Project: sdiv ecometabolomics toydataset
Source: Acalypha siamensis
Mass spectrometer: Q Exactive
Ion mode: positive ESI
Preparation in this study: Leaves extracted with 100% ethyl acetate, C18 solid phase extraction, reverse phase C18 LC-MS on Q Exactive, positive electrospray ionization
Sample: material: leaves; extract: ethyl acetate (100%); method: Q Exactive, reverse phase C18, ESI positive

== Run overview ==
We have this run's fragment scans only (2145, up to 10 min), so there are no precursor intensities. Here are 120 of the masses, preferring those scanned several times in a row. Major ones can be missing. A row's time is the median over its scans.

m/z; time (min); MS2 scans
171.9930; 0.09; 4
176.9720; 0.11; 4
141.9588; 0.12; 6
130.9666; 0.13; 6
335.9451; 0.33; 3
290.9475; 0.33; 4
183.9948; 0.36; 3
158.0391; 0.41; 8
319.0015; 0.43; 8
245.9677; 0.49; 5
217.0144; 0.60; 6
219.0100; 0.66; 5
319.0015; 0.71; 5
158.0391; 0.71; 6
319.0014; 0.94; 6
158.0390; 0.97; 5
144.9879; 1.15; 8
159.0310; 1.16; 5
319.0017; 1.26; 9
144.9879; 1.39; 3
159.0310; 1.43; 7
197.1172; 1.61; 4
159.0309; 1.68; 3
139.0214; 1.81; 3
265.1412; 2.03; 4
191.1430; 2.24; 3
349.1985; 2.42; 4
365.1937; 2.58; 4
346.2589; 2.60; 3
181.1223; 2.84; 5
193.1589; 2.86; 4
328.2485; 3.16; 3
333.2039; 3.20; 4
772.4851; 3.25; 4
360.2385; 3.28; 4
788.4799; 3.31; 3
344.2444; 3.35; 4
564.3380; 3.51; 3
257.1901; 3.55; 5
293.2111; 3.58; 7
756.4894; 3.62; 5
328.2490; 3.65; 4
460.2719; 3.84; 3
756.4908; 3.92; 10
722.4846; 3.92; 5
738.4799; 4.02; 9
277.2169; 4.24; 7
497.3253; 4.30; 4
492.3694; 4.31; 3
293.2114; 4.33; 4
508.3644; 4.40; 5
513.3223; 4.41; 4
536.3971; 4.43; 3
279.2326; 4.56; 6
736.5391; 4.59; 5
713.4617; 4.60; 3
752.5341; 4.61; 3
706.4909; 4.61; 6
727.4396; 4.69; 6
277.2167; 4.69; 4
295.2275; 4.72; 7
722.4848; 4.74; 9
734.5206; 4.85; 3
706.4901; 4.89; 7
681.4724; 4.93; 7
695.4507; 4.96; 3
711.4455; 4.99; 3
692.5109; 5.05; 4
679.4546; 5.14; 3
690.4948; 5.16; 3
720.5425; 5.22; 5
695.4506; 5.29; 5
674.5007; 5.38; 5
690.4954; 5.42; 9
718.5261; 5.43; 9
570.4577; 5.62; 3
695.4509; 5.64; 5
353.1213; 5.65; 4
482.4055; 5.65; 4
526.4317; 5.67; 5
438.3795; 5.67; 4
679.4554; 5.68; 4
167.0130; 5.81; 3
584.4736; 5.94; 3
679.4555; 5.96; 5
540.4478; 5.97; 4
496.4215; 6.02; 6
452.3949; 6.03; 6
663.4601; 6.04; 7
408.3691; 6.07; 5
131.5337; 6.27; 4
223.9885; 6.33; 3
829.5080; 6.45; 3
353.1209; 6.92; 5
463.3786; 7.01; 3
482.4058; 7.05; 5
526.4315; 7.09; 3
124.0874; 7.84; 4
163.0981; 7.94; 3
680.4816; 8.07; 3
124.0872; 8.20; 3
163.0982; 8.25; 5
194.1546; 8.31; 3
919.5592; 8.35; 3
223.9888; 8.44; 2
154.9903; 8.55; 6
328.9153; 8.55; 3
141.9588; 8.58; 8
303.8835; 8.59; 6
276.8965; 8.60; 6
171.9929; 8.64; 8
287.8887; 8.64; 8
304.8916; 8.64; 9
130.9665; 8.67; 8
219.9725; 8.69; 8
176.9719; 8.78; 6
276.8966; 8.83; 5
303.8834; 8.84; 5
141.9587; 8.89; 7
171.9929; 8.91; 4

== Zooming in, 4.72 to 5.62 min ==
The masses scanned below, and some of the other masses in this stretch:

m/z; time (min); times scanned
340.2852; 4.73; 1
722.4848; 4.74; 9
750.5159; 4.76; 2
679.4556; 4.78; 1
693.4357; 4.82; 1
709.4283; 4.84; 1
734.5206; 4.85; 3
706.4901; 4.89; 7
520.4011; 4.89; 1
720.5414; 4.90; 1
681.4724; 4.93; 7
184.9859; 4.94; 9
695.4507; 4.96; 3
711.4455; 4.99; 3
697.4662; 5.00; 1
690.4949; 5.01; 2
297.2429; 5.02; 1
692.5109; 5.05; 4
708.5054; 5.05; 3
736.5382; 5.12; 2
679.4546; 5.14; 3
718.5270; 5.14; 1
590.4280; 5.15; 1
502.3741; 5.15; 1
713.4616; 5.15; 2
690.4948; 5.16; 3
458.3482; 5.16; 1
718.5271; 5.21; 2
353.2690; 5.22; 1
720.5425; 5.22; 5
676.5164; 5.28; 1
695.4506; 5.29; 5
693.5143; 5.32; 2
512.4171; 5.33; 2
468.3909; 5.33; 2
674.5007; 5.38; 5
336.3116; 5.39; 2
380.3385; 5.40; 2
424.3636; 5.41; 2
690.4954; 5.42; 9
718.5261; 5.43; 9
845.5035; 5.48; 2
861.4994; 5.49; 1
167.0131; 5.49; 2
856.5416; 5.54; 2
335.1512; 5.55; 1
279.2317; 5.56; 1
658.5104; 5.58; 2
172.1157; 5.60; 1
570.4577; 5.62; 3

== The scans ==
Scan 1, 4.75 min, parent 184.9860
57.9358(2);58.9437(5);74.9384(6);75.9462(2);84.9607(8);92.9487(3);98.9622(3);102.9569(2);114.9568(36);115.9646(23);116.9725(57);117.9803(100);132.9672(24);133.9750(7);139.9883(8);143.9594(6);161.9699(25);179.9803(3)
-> Reads as inorganic or metal-containing ion. Estimated probability 0.80.

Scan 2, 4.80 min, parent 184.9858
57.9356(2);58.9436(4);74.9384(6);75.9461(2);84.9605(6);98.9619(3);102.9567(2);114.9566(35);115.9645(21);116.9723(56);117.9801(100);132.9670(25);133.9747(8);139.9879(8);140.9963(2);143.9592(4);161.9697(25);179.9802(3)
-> Reads as inorganic or metal-containing ion. Estimated probability 0.80.

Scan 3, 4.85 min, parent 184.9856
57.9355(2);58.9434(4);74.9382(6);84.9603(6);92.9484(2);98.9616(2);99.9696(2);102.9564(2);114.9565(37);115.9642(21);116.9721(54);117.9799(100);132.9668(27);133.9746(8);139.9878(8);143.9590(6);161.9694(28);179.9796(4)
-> Reads as inorganic or metal-containing ion. Estimated probability 0.80.

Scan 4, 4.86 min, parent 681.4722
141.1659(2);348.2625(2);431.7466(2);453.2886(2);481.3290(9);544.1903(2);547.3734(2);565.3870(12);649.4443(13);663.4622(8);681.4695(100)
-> Precursor loses H2O to 663.4622. Candidate ion formulas, none certain: C37H65N2O9+, score 0.10.

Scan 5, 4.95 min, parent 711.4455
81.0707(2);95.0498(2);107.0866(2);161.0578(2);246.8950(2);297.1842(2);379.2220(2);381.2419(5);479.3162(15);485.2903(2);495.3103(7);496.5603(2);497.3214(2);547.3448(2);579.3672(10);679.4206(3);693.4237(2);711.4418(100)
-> Ion C40H64NaO9+, likely [M+Na]+ of C40H64O9; structure open. This ion alone may not settle the call. Estimated probability 0.72.
Peak formulas, by exact mass:
- 711.4418 C40H64NaO9+ precursor
- 679.4206 C39H60NaO8+ (loss of CH4O)
- 579.3672 C34H52NaO6+
- 161.0578 C8H10NaO2+
- 107.0866 C8H11+
- 95.0498 C6H7O+
- 81.0707 C6H9+

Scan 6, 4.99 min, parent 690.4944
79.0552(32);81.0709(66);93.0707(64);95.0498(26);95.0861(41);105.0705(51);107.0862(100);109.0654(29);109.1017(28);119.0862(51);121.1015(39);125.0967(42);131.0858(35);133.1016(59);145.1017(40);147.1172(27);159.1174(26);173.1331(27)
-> Ion C40H68NO8+, likely [M+NH4]+ of C40H64O8; structure open. Estimated probability 0.81.
Peak formulas, by exact mass:
- 173.1331 C13H17+
- 159.1174 C12H15+
- 147.1172 C11H15+
- 145.1017 C11H13+
- 133.1016 C10H13+
- 131.0858 C10H11+
- 125.0967 C8H13O+
- 121.1015 C9H13+
- 119.0862 C9H11+
- 109.1017 C8H13+
- 109.0654 C7H9O+
- 107.0862 C8H11+
- 105.0705 C8H9+
- 95.0861 C7H11+
- 95.0498 C6H7O+
- 93.0707 C7H9+
- 81.0709 C6H9+
- 79.0552 C6H7+

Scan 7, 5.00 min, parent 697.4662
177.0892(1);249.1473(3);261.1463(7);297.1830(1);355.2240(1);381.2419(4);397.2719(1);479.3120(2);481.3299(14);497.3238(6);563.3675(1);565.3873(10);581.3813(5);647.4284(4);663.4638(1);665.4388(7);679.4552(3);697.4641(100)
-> Precursor loses H2O to 679.4552, CH4O to 665.4388. Candidate ion formulas, none certain: C40H66NaO8+, score 0.58. If right, neutral C40H66O8, [M+Na]+. Under C40H66NaO8+: assigned ions: 679.4552 C40H64NaO7+, 665.4388 C39H62NaO7+, 581.3813 C34H54NaO6+, 565.3873 C34H54NaO5+, 497.3238 C29H46NaO5+, 481.3299 C29H46NaO4+, 479.3120 C29H44NaO4+, 397.2719 C24H38NaO3+, 355.2240 C21H32NaO3+, 297.1830 C18H26NaO2+, 261.1463 C14H22NaO3+, 249.1473 C13H22NaO3+, 177.0892 C9H14NaO2+.

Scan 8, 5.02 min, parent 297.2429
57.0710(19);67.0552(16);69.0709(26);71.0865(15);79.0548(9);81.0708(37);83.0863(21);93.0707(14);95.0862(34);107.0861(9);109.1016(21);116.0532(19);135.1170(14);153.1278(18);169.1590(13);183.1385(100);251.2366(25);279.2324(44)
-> The ion is C18H33O3+. Estimated probability 1.00.
Peak formulas, by exact mass:
- 279.2324 C18H31O2+ (loss of H2O)
- 251.2366 C17H31O+ (loss of CH2O2)
- 183.1385 C11H19O2+
- 169.1590 C11H21O+
- 153.1278 C10H17O+
- 135.1170 C10H15+
- 109.1016 C8H13+
- 107.0861 C8H11+
- 95.0862 C7H11+
- 93.0707 C7H9+
- 83.0863 C6H11+
- 81.0708 C6H9+
- 79.0548 C6H7+
- 71.0865 C5H11+
- 69.0709 C5H9+
- 67.0552 C5H7+
- 57.0710 C4H9+

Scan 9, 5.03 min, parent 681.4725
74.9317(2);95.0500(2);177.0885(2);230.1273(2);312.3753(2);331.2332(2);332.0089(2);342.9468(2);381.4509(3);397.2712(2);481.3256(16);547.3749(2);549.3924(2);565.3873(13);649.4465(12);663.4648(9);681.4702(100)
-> Precursor loses H2O to 663.4648, CH4O to 649.4465. Fragments with one fitting formula: 95.0500 C6H7O+.

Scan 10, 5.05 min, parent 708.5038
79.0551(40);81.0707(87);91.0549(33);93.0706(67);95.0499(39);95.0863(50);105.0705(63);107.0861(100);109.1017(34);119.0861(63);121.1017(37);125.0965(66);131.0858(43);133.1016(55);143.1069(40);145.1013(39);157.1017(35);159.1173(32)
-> Ion C40H70NO9+, likely [M+NH4]+ of C40H66O9; structure open. Estimated probability 0.78.
Peak formulas, by exact mass:
- 159.1173 C12H15+
- 157.1017 C12H13+
- 145.1013 C11H13+
- 143.1069 C8H15O2+
- 133.1016 C10H13+
- 131.0858 C10H11+
- 125.0965 C8H13O+
- 121.1017 C9H13+
- 119.0861 C9H11+
- 109.1017 C8H13+
- 107.0861 C8H11+
- 105.0705 C8H9+
- 95.0863 C7H11+
- 95.0499 C6H7O+
- 93.0706 C7H9+
- 91.0549 C7H7+
- 81.0707 C6H9+
- 79.0551 C6H7+

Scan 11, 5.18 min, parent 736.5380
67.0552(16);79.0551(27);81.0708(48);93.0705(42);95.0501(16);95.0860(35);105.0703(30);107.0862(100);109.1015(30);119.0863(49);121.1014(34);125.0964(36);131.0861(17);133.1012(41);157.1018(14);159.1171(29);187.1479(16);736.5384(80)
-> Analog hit: Momordicoside L | CC(CC=CC(C)(C)O)C1CCC2(C)C3C(OC4OC(CO)C(O)C(O)C4O)C=C4C(CCC(O)C4(C)C)C3(C=O)CCC12C | [M+NH4]+ | delta +84.0939 | +C6H12. Formula C42H70O9, [M+NH4]+. Treat the relationship as a lead only.
Peak formulas, by exact mass:
- 736.5384 C42H74NO9+ precursor
- 187.1479 C14H19+
- 159.1171 C12H15+
- 157.1018 C12H13+
- 133.1012 C10H13+
- 131.0861 C10H11+
- 121.1014 C9H13+
- 119.0863 C9H11+
- 109.1015 C8H13+
- 107.0862 C8H11+
- 105.0703 C8H9+
- 95.0860 C7H11+
- 93.0705 C7H9+
- 81.0708 C6H9+
- 79.0551 C6H7+
- 67.0552 C5H7+

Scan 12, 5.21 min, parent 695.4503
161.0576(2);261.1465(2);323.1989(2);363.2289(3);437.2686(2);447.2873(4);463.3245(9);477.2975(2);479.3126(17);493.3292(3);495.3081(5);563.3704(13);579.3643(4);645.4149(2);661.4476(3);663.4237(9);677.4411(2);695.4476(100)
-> Ion C40H64NaO8+, likely [M+Na]+ of C40H64O8; structure open. Estimated probability 0.91.
Possible structures for C40H64O8 [M+Na]+ (probability):
- 8% CC=CC(O)C(C)C=CC(=O)C(C)C(O)C(C)C1CC(=O)C(OC)=CC(C)=CC(C)C(O)C(CC)C(O)C(C)CC(C)=CC=CC1OC
- 6% CC=C(C)C(=O)OC1C(OC(=O)C(C)CC)C2(CO)C(CC1(C)C)C1=CCC3C4(C)CCC(O)C(C)(C)C4CCC3(C)C1(C)C(O)C2O
- 86% something else
Peak formulas, by exact mass:
- 695.4476 C40H64NaO8+ precursor
- 677.4411 C40H62NaO7+ (loss of H2O)
- 663.4237 C39H60NaO7+ (loss of CH4O)
- 579.3643 C34H52NaO6+
- 563.3704 C34H52NaO5+
- 495.3081 C29H44NaO5+
- 493.3292 C30H46NaO4+
- 479.3126 C29H44NaO4+
- 477.2975 C29H42NaO4+
- 463.3245 C31H43O3+
- 447.2873 C28H40NaO3+
- 363.2289 C23H32NaO2+
- 323.1989 C20H28NaO2+
- 261.1465 C14H22NaO3+
- 161.0576 C8H10NaO2+

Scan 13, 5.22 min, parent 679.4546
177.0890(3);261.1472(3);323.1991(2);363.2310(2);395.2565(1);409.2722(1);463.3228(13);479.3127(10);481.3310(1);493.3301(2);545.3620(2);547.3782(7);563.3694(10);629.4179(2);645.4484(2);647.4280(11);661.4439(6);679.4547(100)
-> Precursor loses H2O to 661.4439, CH4O to 647.4280. Candidate ion formulas, none certain: C40H64NaO7+, score 0.65. If right, neutral C40H64O7, [M+Na]+. Under C40H64NaO7+: assigned product ions: 661.4439 C40H62NaO6+, 647.4280 C39H60NaO6+, 563.3694 C34H52NaO5+, 547.3782 C34H52NaO4+, 545.3620 C34H50NaO4+, 479.3127 C29H44NaO4+, 463.3228 C31H43O3+, 409.2722 C25H38NaO3+, 395.2565 C24H36NaO3+, 323.1991 C20H28NaO2+, 261.1472 C14H22NaO3+, 177.0890 C9H14NaO2+.

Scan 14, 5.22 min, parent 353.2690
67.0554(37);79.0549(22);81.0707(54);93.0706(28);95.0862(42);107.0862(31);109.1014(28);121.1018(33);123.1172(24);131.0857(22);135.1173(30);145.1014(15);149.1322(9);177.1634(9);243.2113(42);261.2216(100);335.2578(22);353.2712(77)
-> Lipid MG 18:3 (C21H36O4, [M+H]+); chains and positions are not fixed. Estimated probability 0.93.
Peak formulas, by exact mass:
- 353.2712 C21H37O4+ precursor
- 335.2578 C21H35O3+ (loss of H2O)
- 261.2216 C18H29O+ (loss of C3H8O3)
- 243.2113 C18H27+
- 177.1634 C13H21+
- 149.1322 C11H17+
- 145.1014 C11H13+
- 135.1173 C10H15+
- 131.0857 C10H11+
- 123.1172 C9H15+
- 121.1018 C9H13+
- 109.1014 C8H13+
- 107.0862 C8H11+
- 95.0862 C7H11+
- 93.0706 C7H9+
- 81.0707 C6H9+
- 79.0549 C6H7+
- 67.0554 C5H7+

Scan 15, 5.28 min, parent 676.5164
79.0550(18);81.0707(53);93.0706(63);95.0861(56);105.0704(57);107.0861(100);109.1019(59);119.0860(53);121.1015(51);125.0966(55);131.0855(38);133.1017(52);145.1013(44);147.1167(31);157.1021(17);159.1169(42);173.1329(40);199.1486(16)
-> Ion C40H70NO7+, likely [M+NH4]+ of C40H66O7; structure open. Estimated probability 0.73.
Peak formulas, by exact mass:
- 199.1486 C15H19+
- 173.1329 C13H17+
- 159.1169 C12H15+
- 157.1021 C12H13+
- 147.1167 C11H15+
- 145.1013 C11H13+
- 133.1017 C10H13+
- 131.0855 C10H11+
- 125.0966 C8H13O+
- 121.1015 C9H13+
- 119.0860 C9H11+
- 109.1019 C8H13+
- 107.0861 C8H11+
- 105.0704 C8H9+
- 95.0861 C7H11+
- 93.0706 C7H9+
- 81.0707 C6H9+
- 79.0550 C6H7+

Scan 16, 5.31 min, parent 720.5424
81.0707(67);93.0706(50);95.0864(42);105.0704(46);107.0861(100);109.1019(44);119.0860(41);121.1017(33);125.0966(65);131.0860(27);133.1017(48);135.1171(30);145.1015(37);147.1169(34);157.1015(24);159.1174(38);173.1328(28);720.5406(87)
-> Candidate ion formulas, none certain: C42H74NO8+, score 0.79. If right, neutral C42H73NO8, [M+H]+. Under C42H74NO8+: fragment formulas: 173.1328 C13H17+, 159.1174 C12H15+, 157.1015 C12H13+, 147.1169 C11H15+, 145.1015 C11H13+, 135.1171 C10H15+, 133.1017 C10H13+, 131.0860 C10H11+, 125.0966 C8H13O+, 121.1017 C9H13+, 119.0860 C9H11+, 109.1019 C8H13+, 107.0861 C8H11+, 105.0704 C8H9+, 95.0864 C7H11+, 93.0706 C7H9+, 81.0707 C6H9+.

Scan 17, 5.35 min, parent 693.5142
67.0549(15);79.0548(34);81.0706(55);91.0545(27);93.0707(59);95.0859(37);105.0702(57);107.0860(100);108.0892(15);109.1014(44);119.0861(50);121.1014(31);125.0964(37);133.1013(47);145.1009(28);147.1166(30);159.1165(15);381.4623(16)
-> Ion formula probably C44H69O6+. Estimated probability 0.63.
Peak formulas, by exact mass:
- 159.1165 C12H15+
- 147.1166 C11H15+
- 145.1009 C11H13+
- 133.1013 C10H13+
- 125.0964 C8H13O+
- 121.1014 C9H13+
- 119.0861 C9H11+
- 109.1014 C8H13+
- 107.0860 C8H11+
- 105.0702 C8H9+
- 95.0859 C7H11+
- 93.0707 C7H9+
- 91.0545 C7H7+
- 81.0706 C6H9+
- 79.0548 C6H7+
- 67.0549 C5H7+

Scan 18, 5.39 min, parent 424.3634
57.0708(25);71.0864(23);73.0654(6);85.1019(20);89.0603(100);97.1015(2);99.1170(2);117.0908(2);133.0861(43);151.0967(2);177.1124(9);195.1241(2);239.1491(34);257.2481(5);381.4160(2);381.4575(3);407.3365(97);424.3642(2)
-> [M+NH4]+ of C22H46O6; probably Laureth-5, CCCCCCCCCCCCOCCOCCOCCOCCOCCO or a near isomer. Estimated probability 0.75. Class: Organooxygen compounds.
Peak formulas, by exact mass:
- 424.3642 C22H50NO6+ precursor
- 407.3365 C22H47O6+ (loss of NH3)
- 239.1491 C10H23O6+
- 85.1019 C6H13+
- 73.0654 C4H9O+
- 71.0864 C5H11+
- 57.0708 C4H9+

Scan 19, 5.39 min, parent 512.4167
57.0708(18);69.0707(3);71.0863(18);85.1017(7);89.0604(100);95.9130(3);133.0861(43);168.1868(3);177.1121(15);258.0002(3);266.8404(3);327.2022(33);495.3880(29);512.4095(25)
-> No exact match. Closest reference: Polidocanol, CCCCCCCCCCCCOCCOCCOCCOCCOCCOCCOCCOCCOCCO ([M+NH4]+ 600.4681), shifted by -88.0524 (-C4H8O2). Ion C26H58NO8+, neutral C26H54O8. The scaffold is a hypothesis.
Peak formulas, by exact mass:
- 495.3880 C26H55O8+ (loss of NH3)
- 327.2022 C14H31O8+
- 177.1121 C8H17O4+
- 133.0861 C6H13O3+
- 89.0604 C4H9O2+
- 85.1017 C6H13+
- 71.0863 C5H11+
- 69.0707 C5H9+
- 57.0708 C4H9+

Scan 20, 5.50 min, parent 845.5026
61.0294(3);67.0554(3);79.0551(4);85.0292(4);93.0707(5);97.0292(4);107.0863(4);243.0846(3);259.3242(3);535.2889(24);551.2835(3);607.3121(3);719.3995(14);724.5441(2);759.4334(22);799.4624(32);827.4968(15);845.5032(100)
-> Precursor loses H2O to 827.4968, C2H6O to 799.4624. Fragments with one fitting formula: 107.0863 C8H11+, 97.0292 C5H5O2+, 93.0707 C7H9+, 85.0292 C4H5O2+, 79.0551 C6H7+, 67.0554 C5H7+, 61.0294 C2H5O2+.

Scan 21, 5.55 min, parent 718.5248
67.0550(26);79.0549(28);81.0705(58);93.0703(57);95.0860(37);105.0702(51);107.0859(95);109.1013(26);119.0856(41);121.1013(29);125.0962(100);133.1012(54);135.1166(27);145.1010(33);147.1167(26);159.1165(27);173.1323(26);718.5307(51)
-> Candidate ion formulas, none certain: C42H72NO8+, score 0.68. If right, neutral C42H71NO8, [M+H]+. Under C42H72NO8+: peaks explained: 173.1323 C13H17+, 159.1165 C12H15+, 147.1167 C11H15+, 145.1010 C11H13+, 135.1166 C10H15+, 133.1012 C10H13+, 125.0962 C8H13O+, 121.1013 C9H13+, 119.0856 C9H11+, 109.1013 C8H13+, 107.0859 C8H11+, 105.0702 C8H9+, 95.0860 C7H11+, 93.0703 C7H9+, 81.0705 C6H9+, 79.0549 C6H7+, 67.0550 C5H7+.

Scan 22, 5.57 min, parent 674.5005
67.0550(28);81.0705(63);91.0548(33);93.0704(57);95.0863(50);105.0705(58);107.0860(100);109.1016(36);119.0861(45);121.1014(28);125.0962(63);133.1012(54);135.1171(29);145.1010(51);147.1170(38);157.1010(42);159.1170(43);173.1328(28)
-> Ion formula probably C40H68NO7+. Estimated probability 0.63.
Peak formulas, by exact mass:
- 173.1328 C13H17+
- 159.1170 C12H15+
- 157.1010 C12H13+
- 147.1170 C11H15+
- 145.1010 C11H13+
- 135.1171 C10H15+
- 133.1012 C10H13+
- 125.0962 C8H13O+
- 121.1014 C9H13+
- 119.0861 C9H11+
- 109.1016 C8H13+
- 107.0860 C8H11+
- 105.0705 C8H9+
- 95.0863 C7H11+
- 93.0704 C7H9+
- 91.0548 C7H7+
- 81.0705 C6H9+
- 67.0550 C5H7+

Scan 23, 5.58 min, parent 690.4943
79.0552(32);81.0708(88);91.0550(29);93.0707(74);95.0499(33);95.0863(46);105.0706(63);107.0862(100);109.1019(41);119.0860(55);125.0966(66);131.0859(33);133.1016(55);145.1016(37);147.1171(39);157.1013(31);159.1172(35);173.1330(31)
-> Ion C40H68NO8+, likely [M+NH4]+ of C40H64O8; structure open. Estimated probability 0.81.
Peak formulas, by exact mass:
- 173.1330 C13H17+
- 159.1172 C12H15+
- 157.1013 C12H13+
- 147.1171 C11H15+
- 145.1016 C11H13+
- 133.1016 C10H13+
- 131.0859 C10H11+
- 125.0966 C8H13O+
- 119.0860 C9H11+
- 109.1019 C8H13+
- 107.0862 C8H11+
- 105.0706 C8H9+
- 95.0863 C7H11+
- 95.0499 C6H7O+
- 93.0707 C7H9+
- 91.0550 C7H7+
- 81.0708 C6H9+
- 79.0552 C6H7+

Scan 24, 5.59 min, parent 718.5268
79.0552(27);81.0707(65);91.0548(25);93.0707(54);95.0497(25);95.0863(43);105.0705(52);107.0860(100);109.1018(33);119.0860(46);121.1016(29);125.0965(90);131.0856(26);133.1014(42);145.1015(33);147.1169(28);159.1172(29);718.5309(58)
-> Candidate ion formulas, none certain: C42H72NO8+, score 0.73. If right, neutral C42H71NO8, [M+H]+. Under C42H72NO8+: assigned ions: 159.1172 C12H15+, 147.1169 C11H15+, 145.1015 C11H13+, 133.1014 C10H13+, 131.0856 C10H11+, 125.0965 C8H13O+, 121.1016 C9H13+, 119.0860 C9H11+, 109.1018 C8H13+, 107.0860 C8H11+, 105.0705 C8H9+, 95.0863 C7H11+, 95.0497 C6H7O+, 93.0707 C7H9+, 91.0548 C7H7+, 81.0707 C6H9+, 79.0552 C6H7+.

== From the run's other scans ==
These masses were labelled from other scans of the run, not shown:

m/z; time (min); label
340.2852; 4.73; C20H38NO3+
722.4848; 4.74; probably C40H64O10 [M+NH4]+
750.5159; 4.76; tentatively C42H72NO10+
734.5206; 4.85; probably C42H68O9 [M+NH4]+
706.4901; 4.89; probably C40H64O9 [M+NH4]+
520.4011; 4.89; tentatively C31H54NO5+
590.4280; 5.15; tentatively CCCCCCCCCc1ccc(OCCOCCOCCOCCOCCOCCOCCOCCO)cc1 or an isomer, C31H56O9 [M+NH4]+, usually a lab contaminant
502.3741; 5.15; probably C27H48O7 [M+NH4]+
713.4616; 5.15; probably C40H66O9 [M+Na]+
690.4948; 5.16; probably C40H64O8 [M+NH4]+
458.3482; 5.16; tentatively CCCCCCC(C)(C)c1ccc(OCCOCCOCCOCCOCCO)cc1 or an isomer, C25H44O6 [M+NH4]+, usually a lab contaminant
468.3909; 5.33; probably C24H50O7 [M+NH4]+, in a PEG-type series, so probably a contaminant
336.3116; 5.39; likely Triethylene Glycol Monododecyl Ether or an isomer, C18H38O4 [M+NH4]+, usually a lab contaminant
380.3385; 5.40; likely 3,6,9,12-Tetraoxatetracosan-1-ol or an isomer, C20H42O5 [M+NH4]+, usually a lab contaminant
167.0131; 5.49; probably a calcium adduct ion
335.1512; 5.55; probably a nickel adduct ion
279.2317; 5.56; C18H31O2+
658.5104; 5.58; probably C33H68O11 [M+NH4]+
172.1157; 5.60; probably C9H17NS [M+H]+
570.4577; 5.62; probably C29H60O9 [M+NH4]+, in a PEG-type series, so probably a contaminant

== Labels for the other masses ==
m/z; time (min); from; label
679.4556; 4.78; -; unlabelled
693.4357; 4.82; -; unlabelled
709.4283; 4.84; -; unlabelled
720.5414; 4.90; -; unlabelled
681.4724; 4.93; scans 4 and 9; unlabelled
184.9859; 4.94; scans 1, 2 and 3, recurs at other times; probably an inorganic or metal-containing ion (perhaps background, or a peak's tail)
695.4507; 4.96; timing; probably [M+Na]+ of the molecule that gives 690.4949 (C40H64O8)
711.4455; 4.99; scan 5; probably C40H64O9 [M+Na]+
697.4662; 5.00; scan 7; unlabelled
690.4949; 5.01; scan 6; probably C40H64O8 [M+NH4]+
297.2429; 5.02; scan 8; C18H33O3+
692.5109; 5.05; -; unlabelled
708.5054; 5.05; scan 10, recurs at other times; probably C40H66O9 [M+NH4]+ (perhaps background, or a peak's tail)
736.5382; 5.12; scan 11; probably C42H70O9 [M+NH4]+
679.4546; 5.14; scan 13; unlabelled
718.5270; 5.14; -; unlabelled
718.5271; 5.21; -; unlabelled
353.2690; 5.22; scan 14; MG 18:3, C21H36O4 [M+H]+
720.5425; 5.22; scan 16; unlabelled
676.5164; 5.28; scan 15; probably C40H66O7 [M+NH4]+
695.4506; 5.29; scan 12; probably C40H64O8 [M+Na]+
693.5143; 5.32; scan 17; tentatively C44H69O6+
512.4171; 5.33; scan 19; probably C26H54O8 [M+NH4]+, in a PEG-type series, so probably a contaminant
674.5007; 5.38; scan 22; tentatively C40H68NO7+
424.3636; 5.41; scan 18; likely Laureth-5 or an isomer, C22H46O6 [M+NH4]+, usually a lab contaminant
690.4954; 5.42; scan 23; probably C40H64O8 [M+NH4]+
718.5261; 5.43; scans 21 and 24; unlabelled
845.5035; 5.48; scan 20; unlabelled
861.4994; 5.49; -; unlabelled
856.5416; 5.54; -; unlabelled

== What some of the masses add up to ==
- At 5.01 min, 2 masses probably come from one molecule, C40H64O8: 690.4949 [M+NH4]+ and 695.4507 [M+Na]+.